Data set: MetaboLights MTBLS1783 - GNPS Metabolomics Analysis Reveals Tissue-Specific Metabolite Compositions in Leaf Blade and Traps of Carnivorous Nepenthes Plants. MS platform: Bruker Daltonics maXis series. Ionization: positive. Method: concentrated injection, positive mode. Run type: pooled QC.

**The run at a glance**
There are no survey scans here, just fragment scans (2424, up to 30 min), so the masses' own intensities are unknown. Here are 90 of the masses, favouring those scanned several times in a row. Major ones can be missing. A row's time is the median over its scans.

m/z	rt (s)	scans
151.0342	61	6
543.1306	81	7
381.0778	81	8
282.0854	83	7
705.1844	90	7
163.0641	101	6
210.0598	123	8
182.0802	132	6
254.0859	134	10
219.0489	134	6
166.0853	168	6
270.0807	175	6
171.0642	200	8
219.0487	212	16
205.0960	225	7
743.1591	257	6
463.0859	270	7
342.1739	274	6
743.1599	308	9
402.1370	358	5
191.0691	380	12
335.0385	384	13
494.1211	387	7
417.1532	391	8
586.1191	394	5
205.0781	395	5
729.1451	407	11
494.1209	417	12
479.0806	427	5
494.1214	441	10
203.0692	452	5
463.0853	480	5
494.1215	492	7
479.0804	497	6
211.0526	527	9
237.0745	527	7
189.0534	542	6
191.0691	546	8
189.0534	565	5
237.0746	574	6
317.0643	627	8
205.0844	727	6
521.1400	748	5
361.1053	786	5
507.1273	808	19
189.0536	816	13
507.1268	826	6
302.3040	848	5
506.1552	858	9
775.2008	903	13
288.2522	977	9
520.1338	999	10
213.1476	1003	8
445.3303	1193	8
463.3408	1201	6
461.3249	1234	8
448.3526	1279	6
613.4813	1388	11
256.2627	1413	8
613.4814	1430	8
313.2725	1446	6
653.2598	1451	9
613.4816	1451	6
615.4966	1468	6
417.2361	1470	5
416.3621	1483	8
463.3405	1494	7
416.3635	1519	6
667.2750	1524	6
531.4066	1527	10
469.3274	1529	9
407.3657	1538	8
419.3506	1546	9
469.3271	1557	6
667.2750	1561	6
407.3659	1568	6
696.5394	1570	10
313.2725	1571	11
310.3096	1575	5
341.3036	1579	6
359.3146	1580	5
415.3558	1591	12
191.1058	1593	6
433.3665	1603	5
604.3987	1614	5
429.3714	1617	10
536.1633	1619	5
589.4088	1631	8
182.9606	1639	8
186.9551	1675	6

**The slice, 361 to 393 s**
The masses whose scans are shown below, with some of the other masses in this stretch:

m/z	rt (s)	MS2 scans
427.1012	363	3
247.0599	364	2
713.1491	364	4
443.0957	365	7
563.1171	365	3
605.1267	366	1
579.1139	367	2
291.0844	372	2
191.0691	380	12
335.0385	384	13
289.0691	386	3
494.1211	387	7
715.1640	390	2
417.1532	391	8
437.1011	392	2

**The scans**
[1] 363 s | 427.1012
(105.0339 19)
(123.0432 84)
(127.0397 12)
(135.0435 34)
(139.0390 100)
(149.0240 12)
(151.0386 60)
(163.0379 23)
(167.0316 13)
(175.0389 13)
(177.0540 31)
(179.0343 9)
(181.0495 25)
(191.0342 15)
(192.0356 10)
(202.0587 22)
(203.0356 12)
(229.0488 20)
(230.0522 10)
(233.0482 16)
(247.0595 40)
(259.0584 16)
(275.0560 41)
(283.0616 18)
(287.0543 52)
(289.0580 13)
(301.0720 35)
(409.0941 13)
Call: Ion C22H19O9+, likely [M+H]+ of C22H18O9; structure open.
Peaks: 287.0543 C15H11O6+; 275.0560 C14H11O6+; 247.0595 C13H11O5+; 229.0488 C13H9O4+; 191.0342 C10H7O4+; 181.0495 C9H9O4+; 179.0343 C9H7O4+; 177.0540 C10H9O3+; 175.0389 C10H7O3+; 163.0379 C9H7O3+; 151.0386 C8H7O3+; 149.0240 C8H5O3+; 139.0390 C7H7O3+; 135.0435 C8H7O2+; 127.0397 C6H7O3+; 123.0432 C7H7O2+; 105.0339 C7H5O+

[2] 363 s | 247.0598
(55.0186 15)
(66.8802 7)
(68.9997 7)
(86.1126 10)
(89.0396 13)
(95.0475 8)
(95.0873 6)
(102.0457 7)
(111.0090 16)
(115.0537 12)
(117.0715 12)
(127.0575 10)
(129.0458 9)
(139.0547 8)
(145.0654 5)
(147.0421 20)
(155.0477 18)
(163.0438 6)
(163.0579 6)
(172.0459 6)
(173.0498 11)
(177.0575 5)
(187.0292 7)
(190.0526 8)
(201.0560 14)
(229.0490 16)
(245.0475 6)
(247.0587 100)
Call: Composition C13H11O5+; not identified further. A better scan would help confirm this.

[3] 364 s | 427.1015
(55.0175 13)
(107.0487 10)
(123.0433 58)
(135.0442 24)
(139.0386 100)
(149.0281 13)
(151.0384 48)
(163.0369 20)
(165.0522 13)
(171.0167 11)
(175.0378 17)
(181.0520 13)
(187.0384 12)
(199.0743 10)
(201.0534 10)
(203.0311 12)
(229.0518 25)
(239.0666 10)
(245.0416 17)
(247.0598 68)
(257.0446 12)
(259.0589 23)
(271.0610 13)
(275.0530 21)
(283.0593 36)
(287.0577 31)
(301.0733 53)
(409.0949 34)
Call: Ion C22H19O9+, likely [M+H]+ of C22H18O9; structure open. A better scan would help confirm this.
Peaks: 283.0593 C16H11O5+; 271.0610 C15H11O5+; 259.0589 C14H11O5+; 257.0446 C14H9O5+; 247.0598 C13H11O5+; 199.0743 C13H11O2+; 187.0384 C11H7O3+; 175.0378 C10H7O3+; 151.0384 C8H7O3+; 139.0386 C7H7O3+; 135.0442 C8H7O2+; 123.0433 C7H7O2+; 107.0487 C7H7O+; 55.0175 C3H3O+

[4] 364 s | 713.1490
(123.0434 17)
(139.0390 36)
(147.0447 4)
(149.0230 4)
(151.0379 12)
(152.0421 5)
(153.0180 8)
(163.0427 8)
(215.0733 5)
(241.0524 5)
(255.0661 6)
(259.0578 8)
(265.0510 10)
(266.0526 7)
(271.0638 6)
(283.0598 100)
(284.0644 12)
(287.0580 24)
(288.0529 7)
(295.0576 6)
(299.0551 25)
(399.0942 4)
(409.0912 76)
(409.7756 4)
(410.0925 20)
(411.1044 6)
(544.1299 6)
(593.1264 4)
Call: Ion C37H29O15+, likely [M+H]+ of C37H28O15; structure open.
Peaks: 593.1264 C30H25O13+; 409.0912 C22H17O8+; 299.0551 C16H11O6+; 283.0598 C16H11O5+; 255.0661 C15H11O4+; 153.0180 C7H5O4+; 151.0379 C8H7O3+; 149.0230 C8H5O3+; 147.0447 C9H7O2+; 139.0390 C7H7O3+; 123.0434 C7H7O2+

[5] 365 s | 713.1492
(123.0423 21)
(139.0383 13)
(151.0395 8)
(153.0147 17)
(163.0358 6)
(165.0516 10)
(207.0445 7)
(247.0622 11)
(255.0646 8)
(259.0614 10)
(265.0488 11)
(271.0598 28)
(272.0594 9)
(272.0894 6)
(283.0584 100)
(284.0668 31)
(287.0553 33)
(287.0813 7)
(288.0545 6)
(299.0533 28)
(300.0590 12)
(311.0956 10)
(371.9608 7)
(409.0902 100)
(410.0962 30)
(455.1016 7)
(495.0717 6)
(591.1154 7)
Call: Ion C37H29O15+, likely [M+H]+ of C37H28O15; structure open.

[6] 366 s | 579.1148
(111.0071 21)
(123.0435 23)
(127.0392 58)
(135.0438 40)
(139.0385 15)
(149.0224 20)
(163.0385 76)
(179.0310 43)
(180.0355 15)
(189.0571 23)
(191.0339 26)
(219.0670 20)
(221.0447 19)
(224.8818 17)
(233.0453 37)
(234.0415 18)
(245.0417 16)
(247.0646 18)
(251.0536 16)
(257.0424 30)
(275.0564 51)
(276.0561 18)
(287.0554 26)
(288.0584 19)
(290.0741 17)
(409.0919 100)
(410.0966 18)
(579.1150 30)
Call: Low-mass fragments fit 127.0392 C6H7O3+, 111.0071 C5H3O3+.

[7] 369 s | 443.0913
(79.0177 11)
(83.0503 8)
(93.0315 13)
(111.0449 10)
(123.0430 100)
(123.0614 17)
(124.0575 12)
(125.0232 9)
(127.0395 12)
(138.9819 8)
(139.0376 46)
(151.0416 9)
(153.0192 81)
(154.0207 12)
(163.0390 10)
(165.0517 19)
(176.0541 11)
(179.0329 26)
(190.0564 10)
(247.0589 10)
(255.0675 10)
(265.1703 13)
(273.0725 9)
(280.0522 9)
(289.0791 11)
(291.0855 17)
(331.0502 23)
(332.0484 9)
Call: Low-mass fragments fit 127.0395 C6H7O3+, 125.0232 C6H5O3+, 79.0177 C5H3O+.

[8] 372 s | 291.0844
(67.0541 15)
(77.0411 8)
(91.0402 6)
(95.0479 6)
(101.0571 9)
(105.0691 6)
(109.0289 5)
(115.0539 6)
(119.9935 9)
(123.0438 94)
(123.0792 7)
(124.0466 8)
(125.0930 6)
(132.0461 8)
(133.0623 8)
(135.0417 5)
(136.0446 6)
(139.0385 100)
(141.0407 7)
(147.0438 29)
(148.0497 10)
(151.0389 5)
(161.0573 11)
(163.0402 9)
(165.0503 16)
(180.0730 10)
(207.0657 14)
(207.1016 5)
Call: Ion C15H15O6+, likely [M+H]+ of C15H14O6; structure open. A better scan would help confirm this.
Ranked candidates for C15H14O6 [M+H]+: 0.32 epicatechin, Oc1cc(O)c2c(c1)OC(c1ccc(O)c(O)c1)C(O)C2; 0.05 3`,4,4`,5,7-Pentahydroxyflavan, Oc1cc(O)c2c(c1)OC(c1ccc(O)c(O)c1)CC2O; 0.04 2-(2,3-dihydroxyphenyl)-3,4-dihydro-2H-chromene-3,5,7-triol, Oc1cc(O)c2c(c1)OC(c1cccc(O)c1O)C(O)C2; 0.59 something else
Peaks: 207.1016 C12H15O3+ (C3O3 lost); 207.0657 C11H11O4+ (C4H4O2 lost); 151.0389 C8H7O3+; 147.0438 C9H7O2+; 139.0385 C7H7O3+; 123.0438 C7H7O2+; 115.0539 C9H7+; 109.0289 C6H5O2+; 105.0691 C8H9+; 67.0541 C5H7+

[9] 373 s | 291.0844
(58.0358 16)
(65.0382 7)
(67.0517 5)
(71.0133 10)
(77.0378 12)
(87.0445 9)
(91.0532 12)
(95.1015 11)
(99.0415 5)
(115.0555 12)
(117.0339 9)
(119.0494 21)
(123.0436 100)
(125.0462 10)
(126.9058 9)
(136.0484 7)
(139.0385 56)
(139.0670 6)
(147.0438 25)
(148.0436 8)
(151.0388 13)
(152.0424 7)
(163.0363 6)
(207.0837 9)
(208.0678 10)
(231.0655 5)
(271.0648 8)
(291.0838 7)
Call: Ion C15H15O6+, likely [M+H]+ of C15H14O6; structure open.
Ranked candidates for C15H14O6 [M+H]+: 0.35 epicatechin, Oc1cc(O)c2c(c1)OC(c1ccc(O)c(O)c1)C(O)C2; 0.05 3`,4,4`,5,7-Pentahydroxyflavan, Oc1cc(O)c2c(c1)OC(c1ccc(O)c(O)c1)CC2O; 0.04 2-(2,3-dihydroxyphenyl)-3,4-dihydro-2H-chromene-3,5,7-triol, Oc1cc(O)c2c(c1)OC(c1cccc(O)c1O)C(O)C2; 0.56 something else
Peaks: 291.0838 C15H15O6+ (precursor); 231.0655 C13H11O4+ (C2H4O2 lost); 151.0388 C8H7O3+; 147.0438 C9H7O2+; 139.0385 C7H7O3+; 123.0436 C7H7O2+; 119.0494 C8H7O+; 117.0339 C8H5O+; 91.0532 C7H7+; 87.0445 C4H7O2+; 77.0378 C6H5+; 71.0133 C3H3O2+; 65.0382 C5H5+

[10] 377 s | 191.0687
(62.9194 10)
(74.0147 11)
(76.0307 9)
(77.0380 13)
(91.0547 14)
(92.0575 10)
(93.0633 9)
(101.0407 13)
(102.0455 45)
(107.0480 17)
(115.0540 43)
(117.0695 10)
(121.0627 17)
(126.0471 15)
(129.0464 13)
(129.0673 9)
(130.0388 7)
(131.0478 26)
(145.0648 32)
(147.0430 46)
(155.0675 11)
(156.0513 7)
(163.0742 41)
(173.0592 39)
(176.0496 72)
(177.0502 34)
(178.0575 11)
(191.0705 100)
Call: Best ion formula, uncertain: C11H11O3+. A better scan would help confirm this.

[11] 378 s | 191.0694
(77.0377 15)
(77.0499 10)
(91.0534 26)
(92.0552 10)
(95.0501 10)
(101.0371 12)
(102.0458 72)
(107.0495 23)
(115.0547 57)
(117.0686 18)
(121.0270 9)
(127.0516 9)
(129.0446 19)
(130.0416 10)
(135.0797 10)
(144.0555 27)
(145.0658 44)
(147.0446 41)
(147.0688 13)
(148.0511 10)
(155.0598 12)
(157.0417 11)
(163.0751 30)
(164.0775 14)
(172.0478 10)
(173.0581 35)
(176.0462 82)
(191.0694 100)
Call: Best ion formula, uncertain: C11H11O3+. A better scan would help confirm this.
Peaks: 191.0694 C11H11O3+ (precursor); 176.0462 C10H8O3+•; 163.0751 C10H11O2+ (CO lost); 148.0511 C9H8O2+•; 147.0446 C9H7O2+ (C2H4O lost); 135.0797 C9H11O+ (C2O2 lost); 130.0416 C9H6O+•; 115.0547 C9H7+ (C2H4O3 lost); 107.0495 C7H7O+ (C4H4O2 lost); 102.0458 C8H6+•; 91.0534 C7H7+; 77.0377 C6H5+

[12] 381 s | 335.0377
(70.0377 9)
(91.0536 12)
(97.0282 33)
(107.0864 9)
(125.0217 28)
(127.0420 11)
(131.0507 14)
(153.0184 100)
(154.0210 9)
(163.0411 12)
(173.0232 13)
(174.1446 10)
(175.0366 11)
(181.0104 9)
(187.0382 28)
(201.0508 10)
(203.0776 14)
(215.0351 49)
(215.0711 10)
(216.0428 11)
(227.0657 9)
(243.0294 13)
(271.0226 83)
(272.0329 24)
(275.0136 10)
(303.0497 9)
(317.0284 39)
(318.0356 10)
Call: Composition C15H11O9+; not identified further. A better scan would help confirm this.
Peaks: 317.0284 C15H9O8+ (H2O lost); 243.0294 C13H7O5+ (C2H4O4 lost); 187.0382 C11H7O3+; 153.0184 C7H5O4+; 97.0282 C5H5O2+; 91.0536 C7H7+

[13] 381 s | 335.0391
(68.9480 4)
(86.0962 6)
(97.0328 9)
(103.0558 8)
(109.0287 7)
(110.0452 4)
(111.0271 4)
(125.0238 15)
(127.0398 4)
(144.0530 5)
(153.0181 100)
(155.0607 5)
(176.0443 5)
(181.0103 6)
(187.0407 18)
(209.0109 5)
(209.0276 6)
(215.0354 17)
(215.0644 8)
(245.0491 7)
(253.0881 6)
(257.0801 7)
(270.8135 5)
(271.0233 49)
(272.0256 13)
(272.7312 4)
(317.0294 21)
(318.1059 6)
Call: Ion C15H11O9+, likely [M+H]+ of C15H10O9; structure open. A better scan would help confirm this.
Peaks: 317.0294 C15H9O8+ (H2O lost); 153.0181 C7H5O4+; 125.0238 C6H5O3+; 109.0287 C6H5O2+

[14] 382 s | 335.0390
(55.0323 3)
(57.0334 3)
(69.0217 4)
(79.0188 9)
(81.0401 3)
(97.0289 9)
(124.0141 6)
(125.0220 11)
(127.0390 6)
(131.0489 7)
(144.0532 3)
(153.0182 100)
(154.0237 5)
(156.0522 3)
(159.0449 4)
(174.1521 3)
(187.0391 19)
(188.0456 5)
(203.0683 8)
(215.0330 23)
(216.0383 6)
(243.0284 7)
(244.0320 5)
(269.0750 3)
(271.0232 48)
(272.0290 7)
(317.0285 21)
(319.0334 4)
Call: Ion C15H11O9+, likely [M+H]+ of C15H10O9; structure open.
Peaks: 317.0285 C15H9O8+ (H2O lost); 243.0284 C13H7O5+ (C2H4O4 lost); 215.0330 C12H7O4+; 187.0391 C11H7O3+; 153.0182 C7H5O4+; 131.0489 C9H7O+; 97.0289 C5H5O2+

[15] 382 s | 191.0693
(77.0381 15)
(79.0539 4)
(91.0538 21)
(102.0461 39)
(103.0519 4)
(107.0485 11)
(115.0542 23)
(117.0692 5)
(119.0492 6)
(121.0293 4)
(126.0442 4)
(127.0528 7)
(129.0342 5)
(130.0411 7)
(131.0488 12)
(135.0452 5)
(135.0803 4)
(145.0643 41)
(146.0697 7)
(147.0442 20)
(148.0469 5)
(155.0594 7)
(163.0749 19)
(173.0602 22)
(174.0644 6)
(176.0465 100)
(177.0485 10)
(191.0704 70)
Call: Composition C11H11O3+; not identified further.
Peaks: 191.0704 C11H11O3+ (precursor); 176.0465 C10H8O3+•; 173.0602 C11H9O2+ (H2O lost); 163.0749 C10H11O2+ (CO lost); 147.0442 C9H7O2+ (C2H4O lost); 145.0643 C10H9O+ (CH2O2 lost); 135.0803 C9H11O+ (C2O2 lost); 131.0488 C9H7O+ (C2H4O2 lost); 129.0342 C9H5O+ (C2H6O2 lost); 119.0492 C8H7O+ (C3H4O2 lost); 117.0692 C9H9+ (C2H2O3 lost); 115.0542 C9H7+ (C2H4O3 lost); 107.0485 C7H7O+ (C4H4O2 lost); 102.0461 C8H6+•; 91.0538 C7H7+; 79.0539 C6H7+; 77.0381 C6H5+

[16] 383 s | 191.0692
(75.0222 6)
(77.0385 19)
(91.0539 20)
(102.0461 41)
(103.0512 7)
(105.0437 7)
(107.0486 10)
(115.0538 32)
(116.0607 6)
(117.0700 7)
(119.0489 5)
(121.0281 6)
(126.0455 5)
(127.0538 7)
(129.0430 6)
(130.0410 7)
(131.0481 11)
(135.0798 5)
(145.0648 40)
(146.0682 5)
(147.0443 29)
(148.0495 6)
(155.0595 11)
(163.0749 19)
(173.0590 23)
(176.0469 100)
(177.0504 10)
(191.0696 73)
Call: Composition C11H11O3+; not identified further.
Peaks: 191.0696 C11H11O3+ (precursor); 176.0469 C10H8O3+•; 173.0590 C11H9O2+ (H2O lost); 163.0749 C10H11O2+ (CO lost); 147.0443 C9H7O2+ (C2H4O lost); 145.0648 C10H9O+ (CH2O2 lost); 135.0798 C9H11O+ (C2O2 lost); 131.0481 C9H7O+ (C2H4O2 lost); 127.0538 C10H7+ (CH2O2 + H2O lost); 121.0281 C7H5O2+ (C4H6O lost); 119.0489 C8H7O+ (C3H4O2 lost); 117.0700 C9H9+ (C2H2O3 lost); 115.0538 C9H7+ (C2H4O3 lost); 107.0486 C7H7O+ (C4H4O2 lost); 102.0461 C8H6+•; 91.0539 C7H7+; 77.0385 C6H5+

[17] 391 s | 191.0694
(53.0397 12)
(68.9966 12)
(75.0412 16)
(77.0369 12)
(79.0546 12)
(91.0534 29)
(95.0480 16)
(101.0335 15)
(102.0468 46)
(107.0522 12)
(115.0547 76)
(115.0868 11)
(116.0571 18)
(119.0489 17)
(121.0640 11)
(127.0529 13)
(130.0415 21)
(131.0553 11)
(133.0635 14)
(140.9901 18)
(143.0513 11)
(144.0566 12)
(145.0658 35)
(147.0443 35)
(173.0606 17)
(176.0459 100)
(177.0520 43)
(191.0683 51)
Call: Mass differences fit H2O to 173.0606, CH2O2 to 145.0658. Tentative formulas, best first: C11H11O3+, score 0.95. Under C11H11O3+: assigned ions: 147.0443 C9H7O2+, 121.0640 C8H9O+, 119.0489 C8H7O+, 115.0547 C9H7+, 91.0534 C7H7+, 79.0546 C6H7+, 68.9966 C3HO2+.

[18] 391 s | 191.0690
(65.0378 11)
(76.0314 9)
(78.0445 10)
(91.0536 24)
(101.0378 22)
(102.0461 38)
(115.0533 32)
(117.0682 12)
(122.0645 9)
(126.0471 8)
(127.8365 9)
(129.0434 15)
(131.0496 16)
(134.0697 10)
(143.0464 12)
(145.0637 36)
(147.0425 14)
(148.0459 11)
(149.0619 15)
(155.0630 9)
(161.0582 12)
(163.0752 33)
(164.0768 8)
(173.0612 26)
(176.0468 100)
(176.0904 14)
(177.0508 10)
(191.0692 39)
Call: Composition C11H11O3+; not identified further. A better scan would help confirm this.
Peaks: 191.0692 C11H11O3+ (precursor); 176.0468 C10H8O3+•; 163.0752 C10H11O2+ (CO lost); 145.0637 C10H9O+ (CH2O2 lost); 131.0496 C9H7O+ (C2H4O2 lost); 115.0533 C9H7+ (C2H4O3 lost); 102.0461 C8H6+•; 101.0378 C8H5+ (C3H6O3 lost); 91.0536 C7H7+; 65.0378 C5H5+

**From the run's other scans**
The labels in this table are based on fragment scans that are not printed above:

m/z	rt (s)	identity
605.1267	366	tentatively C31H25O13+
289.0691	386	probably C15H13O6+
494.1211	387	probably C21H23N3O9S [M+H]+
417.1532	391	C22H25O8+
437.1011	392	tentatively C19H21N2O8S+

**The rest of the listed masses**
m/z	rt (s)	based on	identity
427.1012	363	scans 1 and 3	probably C22H18O9 [M+H]+
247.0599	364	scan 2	probably C13H11O5+
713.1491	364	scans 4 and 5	probably C37H28O15 [M+H]+
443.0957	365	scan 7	unknown
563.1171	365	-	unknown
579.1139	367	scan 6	unknown
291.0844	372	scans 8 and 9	probably C15H14O6 [M+H]+
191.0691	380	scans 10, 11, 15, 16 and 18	tentatively C11H11O3+
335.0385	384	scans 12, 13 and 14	probably C15H10O9 [M+H]+
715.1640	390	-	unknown